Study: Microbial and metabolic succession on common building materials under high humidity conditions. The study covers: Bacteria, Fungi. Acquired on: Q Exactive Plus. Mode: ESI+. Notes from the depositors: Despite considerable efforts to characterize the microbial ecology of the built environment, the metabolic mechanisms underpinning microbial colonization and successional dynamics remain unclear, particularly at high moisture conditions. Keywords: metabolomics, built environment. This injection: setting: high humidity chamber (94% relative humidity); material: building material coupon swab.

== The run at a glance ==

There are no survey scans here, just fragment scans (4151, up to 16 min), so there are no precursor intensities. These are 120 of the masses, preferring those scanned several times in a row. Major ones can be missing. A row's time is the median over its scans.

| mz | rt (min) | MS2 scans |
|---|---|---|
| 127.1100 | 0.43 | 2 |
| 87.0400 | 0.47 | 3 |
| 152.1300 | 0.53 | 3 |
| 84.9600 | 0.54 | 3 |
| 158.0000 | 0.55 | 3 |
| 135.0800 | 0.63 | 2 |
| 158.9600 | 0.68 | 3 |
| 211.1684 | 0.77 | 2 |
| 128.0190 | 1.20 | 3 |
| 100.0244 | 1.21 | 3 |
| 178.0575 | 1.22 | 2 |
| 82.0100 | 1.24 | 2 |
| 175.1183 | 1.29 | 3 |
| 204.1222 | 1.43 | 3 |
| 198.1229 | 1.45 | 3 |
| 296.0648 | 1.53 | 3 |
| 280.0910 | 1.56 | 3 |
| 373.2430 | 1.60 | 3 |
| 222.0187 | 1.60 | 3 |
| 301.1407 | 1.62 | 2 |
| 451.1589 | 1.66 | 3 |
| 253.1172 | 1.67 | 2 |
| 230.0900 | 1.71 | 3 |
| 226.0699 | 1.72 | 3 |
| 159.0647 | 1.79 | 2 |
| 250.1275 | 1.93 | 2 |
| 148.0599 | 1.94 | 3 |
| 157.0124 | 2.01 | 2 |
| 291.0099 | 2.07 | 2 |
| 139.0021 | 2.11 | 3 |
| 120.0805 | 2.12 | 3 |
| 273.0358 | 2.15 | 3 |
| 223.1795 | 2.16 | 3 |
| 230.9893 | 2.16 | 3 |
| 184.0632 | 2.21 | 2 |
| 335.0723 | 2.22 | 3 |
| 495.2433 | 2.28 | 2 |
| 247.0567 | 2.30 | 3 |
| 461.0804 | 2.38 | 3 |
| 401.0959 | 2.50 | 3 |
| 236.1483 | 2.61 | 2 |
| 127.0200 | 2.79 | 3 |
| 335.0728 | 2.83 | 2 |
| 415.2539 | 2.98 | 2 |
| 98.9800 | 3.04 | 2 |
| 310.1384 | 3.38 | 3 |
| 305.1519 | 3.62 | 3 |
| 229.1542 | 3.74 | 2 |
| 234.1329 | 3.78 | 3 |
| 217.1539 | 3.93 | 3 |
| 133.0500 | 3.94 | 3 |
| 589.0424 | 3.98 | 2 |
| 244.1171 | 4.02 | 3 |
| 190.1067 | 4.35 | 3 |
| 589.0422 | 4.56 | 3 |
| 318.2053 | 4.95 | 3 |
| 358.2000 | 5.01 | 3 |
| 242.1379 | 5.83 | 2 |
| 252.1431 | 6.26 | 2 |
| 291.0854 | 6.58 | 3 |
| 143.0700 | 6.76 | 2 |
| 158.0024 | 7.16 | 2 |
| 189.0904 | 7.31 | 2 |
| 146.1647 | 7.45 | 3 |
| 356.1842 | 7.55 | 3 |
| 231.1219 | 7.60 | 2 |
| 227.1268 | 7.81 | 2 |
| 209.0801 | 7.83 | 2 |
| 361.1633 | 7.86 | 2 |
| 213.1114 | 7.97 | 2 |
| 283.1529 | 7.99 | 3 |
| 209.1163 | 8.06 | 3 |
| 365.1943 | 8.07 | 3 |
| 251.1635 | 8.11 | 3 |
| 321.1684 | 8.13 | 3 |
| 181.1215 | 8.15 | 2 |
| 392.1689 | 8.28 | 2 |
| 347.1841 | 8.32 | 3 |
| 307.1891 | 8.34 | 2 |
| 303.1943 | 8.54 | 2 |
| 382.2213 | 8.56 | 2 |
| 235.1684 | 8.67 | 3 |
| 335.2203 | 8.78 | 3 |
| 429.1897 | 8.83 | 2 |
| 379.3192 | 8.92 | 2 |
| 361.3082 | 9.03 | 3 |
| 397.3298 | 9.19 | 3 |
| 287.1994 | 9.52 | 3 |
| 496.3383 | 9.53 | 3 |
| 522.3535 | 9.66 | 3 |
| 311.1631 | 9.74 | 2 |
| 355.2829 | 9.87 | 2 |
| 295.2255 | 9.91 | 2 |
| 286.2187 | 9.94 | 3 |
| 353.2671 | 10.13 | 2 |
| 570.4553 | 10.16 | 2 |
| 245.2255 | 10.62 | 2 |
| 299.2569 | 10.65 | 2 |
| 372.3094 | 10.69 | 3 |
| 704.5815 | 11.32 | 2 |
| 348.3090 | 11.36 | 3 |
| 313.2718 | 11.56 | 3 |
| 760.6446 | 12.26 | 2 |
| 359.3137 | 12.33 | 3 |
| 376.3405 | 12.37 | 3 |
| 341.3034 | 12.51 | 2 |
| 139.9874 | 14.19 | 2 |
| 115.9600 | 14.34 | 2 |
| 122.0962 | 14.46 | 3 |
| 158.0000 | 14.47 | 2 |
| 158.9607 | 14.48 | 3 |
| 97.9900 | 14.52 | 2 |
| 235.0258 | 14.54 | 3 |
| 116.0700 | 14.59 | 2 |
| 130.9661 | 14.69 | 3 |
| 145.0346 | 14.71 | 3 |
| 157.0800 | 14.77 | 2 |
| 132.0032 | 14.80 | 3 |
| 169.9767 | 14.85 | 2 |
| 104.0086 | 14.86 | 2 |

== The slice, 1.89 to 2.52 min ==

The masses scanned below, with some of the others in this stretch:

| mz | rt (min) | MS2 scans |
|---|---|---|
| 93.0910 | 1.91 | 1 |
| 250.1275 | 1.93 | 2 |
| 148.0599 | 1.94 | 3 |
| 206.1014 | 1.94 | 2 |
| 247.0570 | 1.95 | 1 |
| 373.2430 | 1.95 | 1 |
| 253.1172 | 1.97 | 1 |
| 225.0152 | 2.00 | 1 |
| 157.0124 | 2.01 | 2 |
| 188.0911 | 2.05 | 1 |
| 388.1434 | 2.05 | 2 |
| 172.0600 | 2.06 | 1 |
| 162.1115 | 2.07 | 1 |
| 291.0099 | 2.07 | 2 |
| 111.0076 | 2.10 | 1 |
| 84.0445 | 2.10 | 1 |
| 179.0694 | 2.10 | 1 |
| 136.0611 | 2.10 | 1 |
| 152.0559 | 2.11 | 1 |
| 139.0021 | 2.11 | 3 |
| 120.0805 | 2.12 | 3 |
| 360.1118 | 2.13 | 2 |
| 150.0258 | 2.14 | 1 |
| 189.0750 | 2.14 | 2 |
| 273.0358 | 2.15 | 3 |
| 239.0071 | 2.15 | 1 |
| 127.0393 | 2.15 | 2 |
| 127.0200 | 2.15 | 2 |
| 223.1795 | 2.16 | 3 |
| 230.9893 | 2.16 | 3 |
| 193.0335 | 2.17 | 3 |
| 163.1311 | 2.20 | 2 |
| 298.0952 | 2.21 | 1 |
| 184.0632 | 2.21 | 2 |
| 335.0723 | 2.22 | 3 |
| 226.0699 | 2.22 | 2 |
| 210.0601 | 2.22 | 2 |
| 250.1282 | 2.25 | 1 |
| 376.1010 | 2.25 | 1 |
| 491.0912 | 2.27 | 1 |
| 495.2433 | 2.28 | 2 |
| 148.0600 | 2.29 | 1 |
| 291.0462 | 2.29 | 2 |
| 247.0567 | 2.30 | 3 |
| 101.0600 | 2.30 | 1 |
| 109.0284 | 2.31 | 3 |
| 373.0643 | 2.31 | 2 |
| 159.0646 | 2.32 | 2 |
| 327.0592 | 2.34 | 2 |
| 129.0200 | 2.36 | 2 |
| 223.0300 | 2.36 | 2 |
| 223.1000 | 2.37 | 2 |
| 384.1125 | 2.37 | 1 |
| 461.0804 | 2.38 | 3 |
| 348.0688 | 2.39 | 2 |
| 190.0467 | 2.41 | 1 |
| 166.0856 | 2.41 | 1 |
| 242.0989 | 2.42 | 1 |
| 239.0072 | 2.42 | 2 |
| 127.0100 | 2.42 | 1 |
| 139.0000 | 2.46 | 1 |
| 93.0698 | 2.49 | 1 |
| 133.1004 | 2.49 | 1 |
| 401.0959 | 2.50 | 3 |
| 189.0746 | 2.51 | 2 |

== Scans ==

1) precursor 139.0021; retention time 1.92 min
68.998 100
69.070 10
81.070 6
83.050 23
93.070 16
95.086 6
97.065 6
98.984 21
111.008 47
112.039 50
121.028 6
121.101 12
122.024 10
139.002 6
Ion formula C6H3O4+; adduct and structure open. This scan alone may not settle the call.
Possible structures for C6H4O5 [M+H-H2O]+ (probability):
  4-hydroxy-6-oxopyran-3-carboxylic acid, O=C(O)c1coc(=O)cc1O: 13%
  2-hydroxy-6-oxopyran-4-carboxylic acid, O=C(O)c1cc(O)oc(=O)c1: 8%
  4-hydroxy-6-oxopyran-2-carboxylic acid, O=C(O)c1cc(O)cc(=O)o1: 7%
  something else: 72%
Annotated peaks:
  68.998 = C3HO2+
  111.008 = C5H3O3+
  139.002 = C6H3O4+ precursor

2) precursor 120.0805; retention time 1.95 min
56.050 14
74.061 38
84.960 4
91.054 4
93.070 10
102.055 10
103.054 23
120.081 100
Ion formula C8H10N+; adduct and structure open.

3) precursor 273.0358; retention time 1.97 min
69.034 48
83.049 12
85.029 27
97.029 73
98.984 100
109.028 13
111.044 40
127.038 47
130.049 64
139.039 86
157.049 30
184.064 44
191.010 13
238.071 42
Low-mass fragments fit 130.049 C5H8NO3+, 111.044 C6H7O2+, 109.028 C6H5O2+, 97.029 C5H5O2+, 85.029 C4H5O2+, 83.049 C5H7O+, 69.034 C4H5O+. No confident formula. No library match.

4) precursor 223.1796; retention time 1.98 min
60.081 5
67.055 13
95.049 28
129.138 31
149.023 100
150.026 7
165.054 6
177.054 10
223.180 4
Ion formula C13H23N2O+; adduct and structure open. This scan alone may not settle the call. Much of the strong signal is not assigned to this ion.

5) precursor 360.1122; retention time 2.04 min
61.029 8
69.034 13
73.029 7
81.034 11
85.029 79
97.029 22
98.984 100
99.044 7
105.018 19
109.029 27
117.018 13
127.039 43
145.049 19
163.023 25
Likely formula C11H18O12 ([M+NH4]+, ion C11H22NO12+). This scan alone may not settle the call.
Annotated peaks:
  61.029 = C2H5O2+
  69.034 = C4H5O+
  73.029 = C3H5O2+
  81.034 = C5H5O+
  85.029 = C4H5O2+
  97.029 = C5H5O2+
  99.044 = C5H7O2+
  105.018 = C3H5O4+
  109.029 = C6H5O2+
  117.018 = C4H5O4+
  127.039 = C6H7O3+
  145.049 = C6H9O4+
  163.023 = C5H7O6+

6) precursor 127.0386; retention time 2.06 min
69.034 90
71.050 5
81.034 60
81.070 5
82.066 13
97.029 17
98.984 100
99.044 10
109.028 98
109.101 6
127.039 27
Ion formula C6H7O3+; adduct and structure open.
Annotated peaks:
  69.034 = C4H5O+
  71.050 = C4H7O+
  81.034 = C5H5O+
  97.029 = C5H5O2+
  99.044 = C5H7O2+
  109.028 = C6H5O2+
  127.039 = C6H7O3+ precursor

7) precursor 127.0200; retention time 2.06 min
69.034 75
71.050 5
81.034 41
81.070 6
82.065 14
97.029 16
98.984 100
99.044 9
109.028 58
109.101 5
Low-mass fragments fit 81.034 C5H5O+, 69.034 C4H5O+. No confident formula. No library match.

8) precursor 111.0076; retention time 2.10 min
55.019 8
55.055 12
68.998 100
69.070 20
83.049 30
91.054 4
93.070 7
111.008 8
Ion formula C5H3O3+; adduct and structure open. May be an in-source fragment.
Annotated peaks:
  55.019 = C3H3O+
  68.998 = C3HO2+
  111.008 = C5H3O3+ precursor

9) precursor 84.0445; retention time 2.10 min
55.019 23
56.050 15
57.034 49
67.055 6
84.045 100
Ion formula C4H6NO+; adduct and structure open. May be an in-source fragment.
Annotated peaks:
  55.019 = C3H3O+
  56.050 = C3H6N+
  57.034 = C3H5O+
  84.045 = C4H6NO+ precursor

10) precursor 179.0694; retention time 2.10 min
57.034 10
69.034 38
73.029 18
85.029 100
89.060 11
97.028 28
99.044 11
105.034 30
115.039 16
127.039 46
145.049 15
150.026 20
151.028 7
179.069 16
Formula only (level 4): ion C10H11O3+; adduct uncertain.
Annotated peaks:
  57.034 = C3H5O+
  69.034 = C4H5O+
  73.029 = C3H5O2+
  85.029 = C4H5O2+
  97.028 = C5H5O2+
  99.044 = C5H7O2+
  105.034 = C7H5O+
  115.039 = C5H7O3+
  127.039 = C6H7O3+
  179.069 = C10H11O3+ precursor

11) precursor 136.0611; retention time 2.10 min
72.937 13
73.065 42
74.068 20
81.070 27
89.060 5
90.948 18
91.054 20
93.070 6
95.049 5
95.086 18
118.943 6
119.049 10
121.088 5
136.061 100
Ion formula probably C5H6N5+.

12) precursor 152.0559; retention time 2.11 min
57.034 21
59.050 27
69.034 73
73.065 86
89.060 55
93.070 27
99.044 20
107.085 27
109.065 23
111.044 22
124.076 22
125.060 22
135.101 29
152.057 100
Ion formula probably C5H6N5O+. Much of the strong signal is not assigned to this ion.

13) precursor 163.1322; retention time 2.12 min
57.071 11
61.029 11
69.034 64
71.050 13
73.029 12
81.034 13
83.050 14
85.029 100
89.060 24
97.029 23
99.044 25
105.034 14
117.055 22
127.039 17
Likely formula C8H18O3 ([M+H]+, ion C8H19O3+).

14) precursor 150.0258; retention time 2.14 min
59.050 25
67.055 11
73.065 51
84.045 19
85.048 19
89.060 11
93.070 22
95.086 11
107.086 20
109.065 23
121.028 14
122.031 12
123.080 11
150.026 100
Losses from the precursor: CO to 122.031. No confident formula. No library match.

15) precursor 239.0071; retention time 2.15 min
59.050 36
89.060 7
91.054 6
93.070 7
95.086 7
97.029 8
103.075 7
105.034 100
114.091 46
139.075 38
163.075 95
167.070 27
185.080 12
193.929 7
Low-mass fragments fit 59.050 C3H7O+. No confident formula. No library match.

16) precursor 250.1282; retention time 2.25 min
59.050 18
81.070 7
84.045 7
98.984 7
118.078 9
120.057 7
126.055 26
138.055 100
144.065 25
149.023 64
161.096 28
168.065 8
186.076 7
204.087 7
Likely formula C10H19NO6 ([M+H]+, ion C10H20NO6+). Class: Organooxygen compounds.
Annotated peaks:
  59.050 = C3H7O+
  81.070 = C6H9+
  84.045 = C4H6NO+
  126.055 = C6H8NO2+
  138.055 = C7H8NO2+
  144.065 = C6H10NO3+
  168.065 = C8H10NO3+
  186.076 = C8H12NO4+
  204.087 = C8H14NO5+

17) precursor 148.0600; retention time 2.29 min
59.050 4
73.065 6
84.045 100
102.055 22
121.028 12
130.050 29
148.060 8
glutamic acid, C5H9NO4, [M+H]+, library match (level 2). SMILES NC(CCC(=O)O)C(=O)O.
Annotated peaks:
  84.045 = C4H6NO+
  102.055 = C4H8NO2+
  130.050 = C5H8NO3+
  148.060 = C5H10NO4+ precursor

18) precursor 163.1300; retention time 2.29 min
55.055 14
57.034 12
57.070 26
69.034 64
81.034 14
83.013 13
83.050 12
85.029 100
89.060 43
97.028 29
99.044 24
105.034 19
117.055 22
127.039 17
Low-mass fragments fit 89.060 C4H9O2+. No confident formula. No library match.

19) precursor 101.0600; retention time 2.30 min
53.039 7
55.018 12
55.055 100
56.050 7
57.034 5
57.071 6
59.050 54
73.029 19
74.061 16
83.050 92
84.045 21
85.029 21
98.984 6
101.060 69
Likely formula C5H8O2 ([M+H]+, ion C5H9O2+).
Possible structures for C5H8O2 [M+H]+ (probability):
  Acetylacetone, CC(=O)CC(C)=O: 35%
  4-Oxopentanal, CC(=O)CCC=O: 10%
  Glutaraldehyde, O=CCCCC=O: 9%
  something else: 46%
Annotated peaks:
  53.039 = C4H5+
  55.018 = C3H3O+
  55.055 = C4H7+
  57.034 = C3H5O+
  57.071 = C4H9+
  59.050 = C3H7O+
  73.029 = C3H5O2+
  83.050 = C5H7O+
  85.029 = C4H5O2+
  101.060 = C5H9O2+ precursor

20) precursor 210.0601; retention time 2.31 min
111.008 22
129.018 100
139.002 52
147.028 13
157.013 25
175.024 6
Citric acid, C6H8O7, [M+NH4]+, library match (level 2). SMILES O=C(O)CC(O)(CC(=O)O)C(=O)O.
Annotated peaks:
  111.008 = C5H3O3+
  129.018 = C5H5O4+
  147.028 = C5H7O5+
  157.013 = C6H5O5+
  175.024 = C6H7O6+

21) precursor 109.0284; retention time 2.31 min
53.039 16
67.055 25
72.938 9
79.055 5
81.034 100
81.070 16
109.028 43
Ion formula C6H5O2+; adduct and structure open.
Possible structures (probability):
  1,4-benzoquinone, O=C1C=CC(=O)C=C1 as [M+H]+: 27%
  1,2-Benzoquinone, O=C1C=CC=CC1=O as [M+H]+: 16%
  Pyrogallol, Oc1cccc(O)c1O as [M+H-H2O]+: 4%
  Hydroxyquinol, Oc1ccc(O)c(O)c1 as [M+H-H2O]+: 4%
  something else: 49%
Annotated peaks:
  53.039 = C4H5+
  81.034 = C5H5O+
  109.028 = C6H5O2+ precursor

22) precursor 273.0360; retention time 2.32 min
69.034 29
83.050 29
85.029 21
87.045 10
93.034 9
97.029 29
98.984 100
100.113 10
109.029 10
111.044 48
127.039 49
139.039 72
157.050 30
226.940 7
Ion formula C7H14O9P+; adduct and structure open.
Annotated peaks:
  69.034 = C4H5O+
  83.050 = C5H7O+
  85.029 = C4H5O2+
  87.045 = C4H7O2+
  93.034 = C6H5O+
  97.029 = C5H5O2+
  98.984 = H4O4P+
  109.029 = C6H5O2+
  111.044 = C6H7O2+
  127.039 = C6H7O3+
  139.039 = C7H7O3+

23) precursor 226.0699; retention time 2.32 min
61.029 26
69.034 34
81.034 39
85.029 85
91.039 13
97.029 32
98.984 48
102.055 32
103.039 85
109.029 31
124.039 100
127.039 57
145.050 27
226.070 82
Ion formula C10H12NO5+; adduct and structure open.
Annotated peaks:
  61.029 = C2H5O2+
  69.034 = C4H5O+
  81.034 = C5H5O+
  85.029 = C4H5O2+
  91.039 = C3H7O3+
  97.029 = C5H5O2+
  102.055 = C4H8NO2+
  103.039 = C4H7O3+
  109.029 = C6H5O2+
  124.039 = C6H6NO2+
  127.039 = C6H7O3+
  145.050 = C6H9O4+
  226.070 = C10H12NO5+ precursor

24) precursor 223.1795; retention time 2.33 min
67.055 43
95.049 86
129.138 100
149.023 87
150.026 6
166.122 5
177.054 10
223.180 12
Likely formula C13H22N2O ([M+H]+, ion C13H23N2O+).
Possible structures for C13H22N2O [M+H]+ (probability):
  Nigragillin, CC=CC=CC(=O)N1CC(C)N(C)CC1C: 28%
  1-(2,4,6-trimethylpiperazin-1-yl)hexa-2,4-dien-1-one, CC=CC=CC(=O)N1C(C)CN(C)CC1C: 10%
  something else: 62%
Annotated peaks:
  67.055 = C5H7+
  95.049 = C6H7O+
  129.138 = C7H17N2+
  166.122 = C10H16NO+
  223.180 = C13H23N2O+ precursor

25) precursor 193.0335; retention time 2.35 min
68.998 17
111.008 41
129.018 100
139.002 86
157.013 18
Neutral formula C6H8O7 ([M+H]+); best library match Citric acid, SMILES O=C(O)CC(O)(CC(=O)O)C(=O)O. No standard was run, so an isomer is possible.
Annotated peaks:
  68.998 = C3HO2+
  111.008 = C5H3O3+
  129.018 = C5H5O4+
  157.013 = C6H5O5+

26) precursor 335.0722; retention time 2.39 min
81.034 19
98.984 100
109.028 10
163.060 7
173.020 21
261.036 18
Likely formula C9H19O11P ([M+H]+, ion C9H20O11P+). Class: Glycerophospholipids.
Possible structures for C9H19O11P [M+H]+ (probability):
  Glycerylphosphoinositol, O=P(O)(OCC(O)CO)OC1C(O)C(O)C(O)C(O)C1O: 39%
  O=P(O)(OCC(O)CO)OC1OC(CO)C(O)C(O)C1O: 4%
  O=P(O)(OC(CO)CO)OC1C(O)C(O)C(O)C(O)C1O (in silico): 3%
  something else: 54%
Annotated peaks:
  81.034 = C5H5O+
  98.984 = H4O4P+
  109.028 = C6H5O2+
  163.060 = C6H11O5+
  173.020 = C3H10O6P+
  261.036 = C6H14O9P+

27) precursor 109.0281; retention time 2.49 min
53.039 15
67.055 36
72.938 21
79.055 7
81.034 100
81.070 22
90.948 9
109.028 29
Ion formula C6H5O2+; adduct and structure open.
Possible structures (probability):
  1,4-benzoquinone, O=C1C=CC(=O)C=C1 as [M+H]+: 27%
  1,2-Benzoquinone, O=C1C=CC=CC1=O as [M+H]+: 16%
  Pyrogallol, Oc1cccc(O)c1O as [M+H-H2O]+: 4%
  Hydroxyquinol, Oc1ccc(O)c(O)c1 as [M+H-H2O]+: 4%
  something else: 49%
Annotated peaks:
  53.039 = C4H5+
  81.034 = C5H5O+
  109.028 = C6H5O2+ precursor

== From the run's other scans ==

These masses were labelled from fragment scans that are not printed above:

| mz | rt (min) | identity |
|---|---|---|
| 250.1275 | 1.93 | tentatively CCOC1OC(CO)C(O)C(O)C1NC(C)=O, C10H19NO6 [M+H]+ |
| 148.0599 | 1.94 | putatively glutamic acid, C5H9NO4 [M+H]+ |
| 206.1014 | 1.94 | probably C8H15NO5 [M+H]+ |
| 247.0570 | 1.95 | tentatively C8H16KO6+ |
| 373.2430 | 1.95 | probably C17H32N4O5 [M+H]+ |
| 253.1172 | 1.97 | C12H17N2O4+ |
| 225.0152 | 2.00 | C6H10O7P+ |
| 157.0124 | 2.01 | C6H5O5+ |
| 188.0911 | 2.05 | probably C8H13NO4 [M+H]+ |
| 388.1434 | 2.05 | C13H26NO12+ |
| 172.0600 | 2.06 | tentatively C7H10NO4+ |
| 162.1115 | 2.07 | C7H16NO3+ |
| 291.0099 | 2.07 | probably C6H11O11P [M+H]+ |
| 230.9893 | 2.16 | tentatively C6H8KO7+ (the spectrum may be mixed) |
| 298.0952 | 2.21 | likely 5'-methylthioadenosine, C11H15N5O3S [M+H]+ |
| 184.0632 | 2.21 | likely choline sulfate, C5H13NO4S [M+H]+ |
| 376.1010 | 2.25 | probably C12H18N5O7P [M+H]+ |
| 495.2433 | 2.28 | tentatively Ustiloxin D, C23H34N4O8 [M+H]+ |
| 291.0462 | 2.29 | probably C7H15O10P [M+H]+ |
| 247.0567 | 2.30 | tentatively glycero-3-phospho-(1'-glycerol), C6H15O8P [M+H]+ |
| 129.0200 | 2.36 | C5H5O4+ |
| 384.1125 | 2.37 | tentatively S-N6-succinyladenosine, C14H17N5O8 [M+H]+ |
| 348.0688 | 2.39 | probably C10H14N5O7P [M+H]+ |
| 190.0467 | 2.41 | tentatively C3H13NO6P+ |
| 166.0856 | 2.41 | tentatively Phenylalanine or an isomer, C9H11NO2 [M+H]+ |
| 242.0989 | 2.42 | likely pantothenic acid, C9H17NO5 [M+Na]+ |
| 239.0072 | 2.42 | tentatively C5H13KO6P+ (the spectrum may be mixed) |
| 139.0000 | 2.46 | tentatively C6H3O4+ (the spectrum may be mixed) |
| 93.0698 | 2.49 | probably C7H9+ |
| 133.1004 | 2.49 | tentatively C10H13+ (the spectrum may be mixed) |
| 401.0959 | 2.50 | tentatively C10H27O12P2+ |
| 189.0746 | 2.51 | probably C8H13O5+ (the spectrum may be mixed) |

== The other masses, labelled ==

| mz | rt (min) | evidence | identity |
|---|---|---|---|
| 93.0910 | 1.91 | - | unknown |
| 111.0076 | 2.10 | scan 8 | probably C5H3O3+ |
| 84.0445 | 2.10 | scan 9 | C4H6NO+ |
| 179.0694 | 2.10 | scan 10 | C10H11O3+ |
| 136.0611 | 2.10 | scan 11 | tentatively C5H6N5+ |
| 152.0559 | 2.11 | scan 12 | tentatively C5H6N5O+ (the spectrum may be mixed) |
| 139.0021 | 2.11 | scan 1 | probably C6H3O4+ |
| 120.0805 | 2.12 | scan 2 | probably C8H10N+ |
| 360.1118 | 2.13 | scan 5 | probably C11H18O12 [M+NH4]+ |
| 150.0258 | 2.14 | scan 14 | unknown |
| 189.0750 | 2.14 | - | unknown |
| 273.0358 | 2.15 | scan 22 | C7H14O9P+ |
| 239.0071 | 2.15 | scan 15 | unknown |
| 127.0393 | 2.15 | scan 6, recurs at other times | C6H7O3+ (perhaps background, or a peak's tail) |
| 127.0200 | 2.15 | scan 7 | unknown |
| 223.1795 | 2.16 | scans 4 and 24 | probably C13H22N2O [M+H]+ |
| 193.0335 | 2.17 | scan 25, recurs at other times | putatively Citric acid, C6H8O7 [M+H]+ (perhaps background, or a peak's tail) |
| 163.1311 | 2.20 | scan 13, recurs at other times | probably C8H18O3 [M+H]+ (perhaps background, or a peak's tail) |
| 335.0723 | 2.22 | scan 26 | probably C9H19O11P [M+H]+ |
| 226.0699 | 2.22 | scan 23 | C10H12NO5+ |
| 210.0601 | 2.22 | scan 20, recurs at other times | putatively Citric acid, C6H8O7 [M+NH4]+ (perhaps background, or a peak's tail) |
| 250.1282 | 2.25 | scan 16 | probably C10H19NO6 [M+H]+ |
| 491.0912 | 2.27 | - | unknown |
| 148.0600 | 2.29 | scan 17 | putatively glutamic acid, C5H9NO4 [M+H]+ |
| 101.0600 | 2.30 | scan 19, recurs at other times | probably C5H8O2 [M+H]+ (perhaps background, or a peak's tail) |
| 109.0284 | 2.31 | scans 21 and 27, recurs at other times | C6H5O2+ (perhaps background, or a peak's tail) |
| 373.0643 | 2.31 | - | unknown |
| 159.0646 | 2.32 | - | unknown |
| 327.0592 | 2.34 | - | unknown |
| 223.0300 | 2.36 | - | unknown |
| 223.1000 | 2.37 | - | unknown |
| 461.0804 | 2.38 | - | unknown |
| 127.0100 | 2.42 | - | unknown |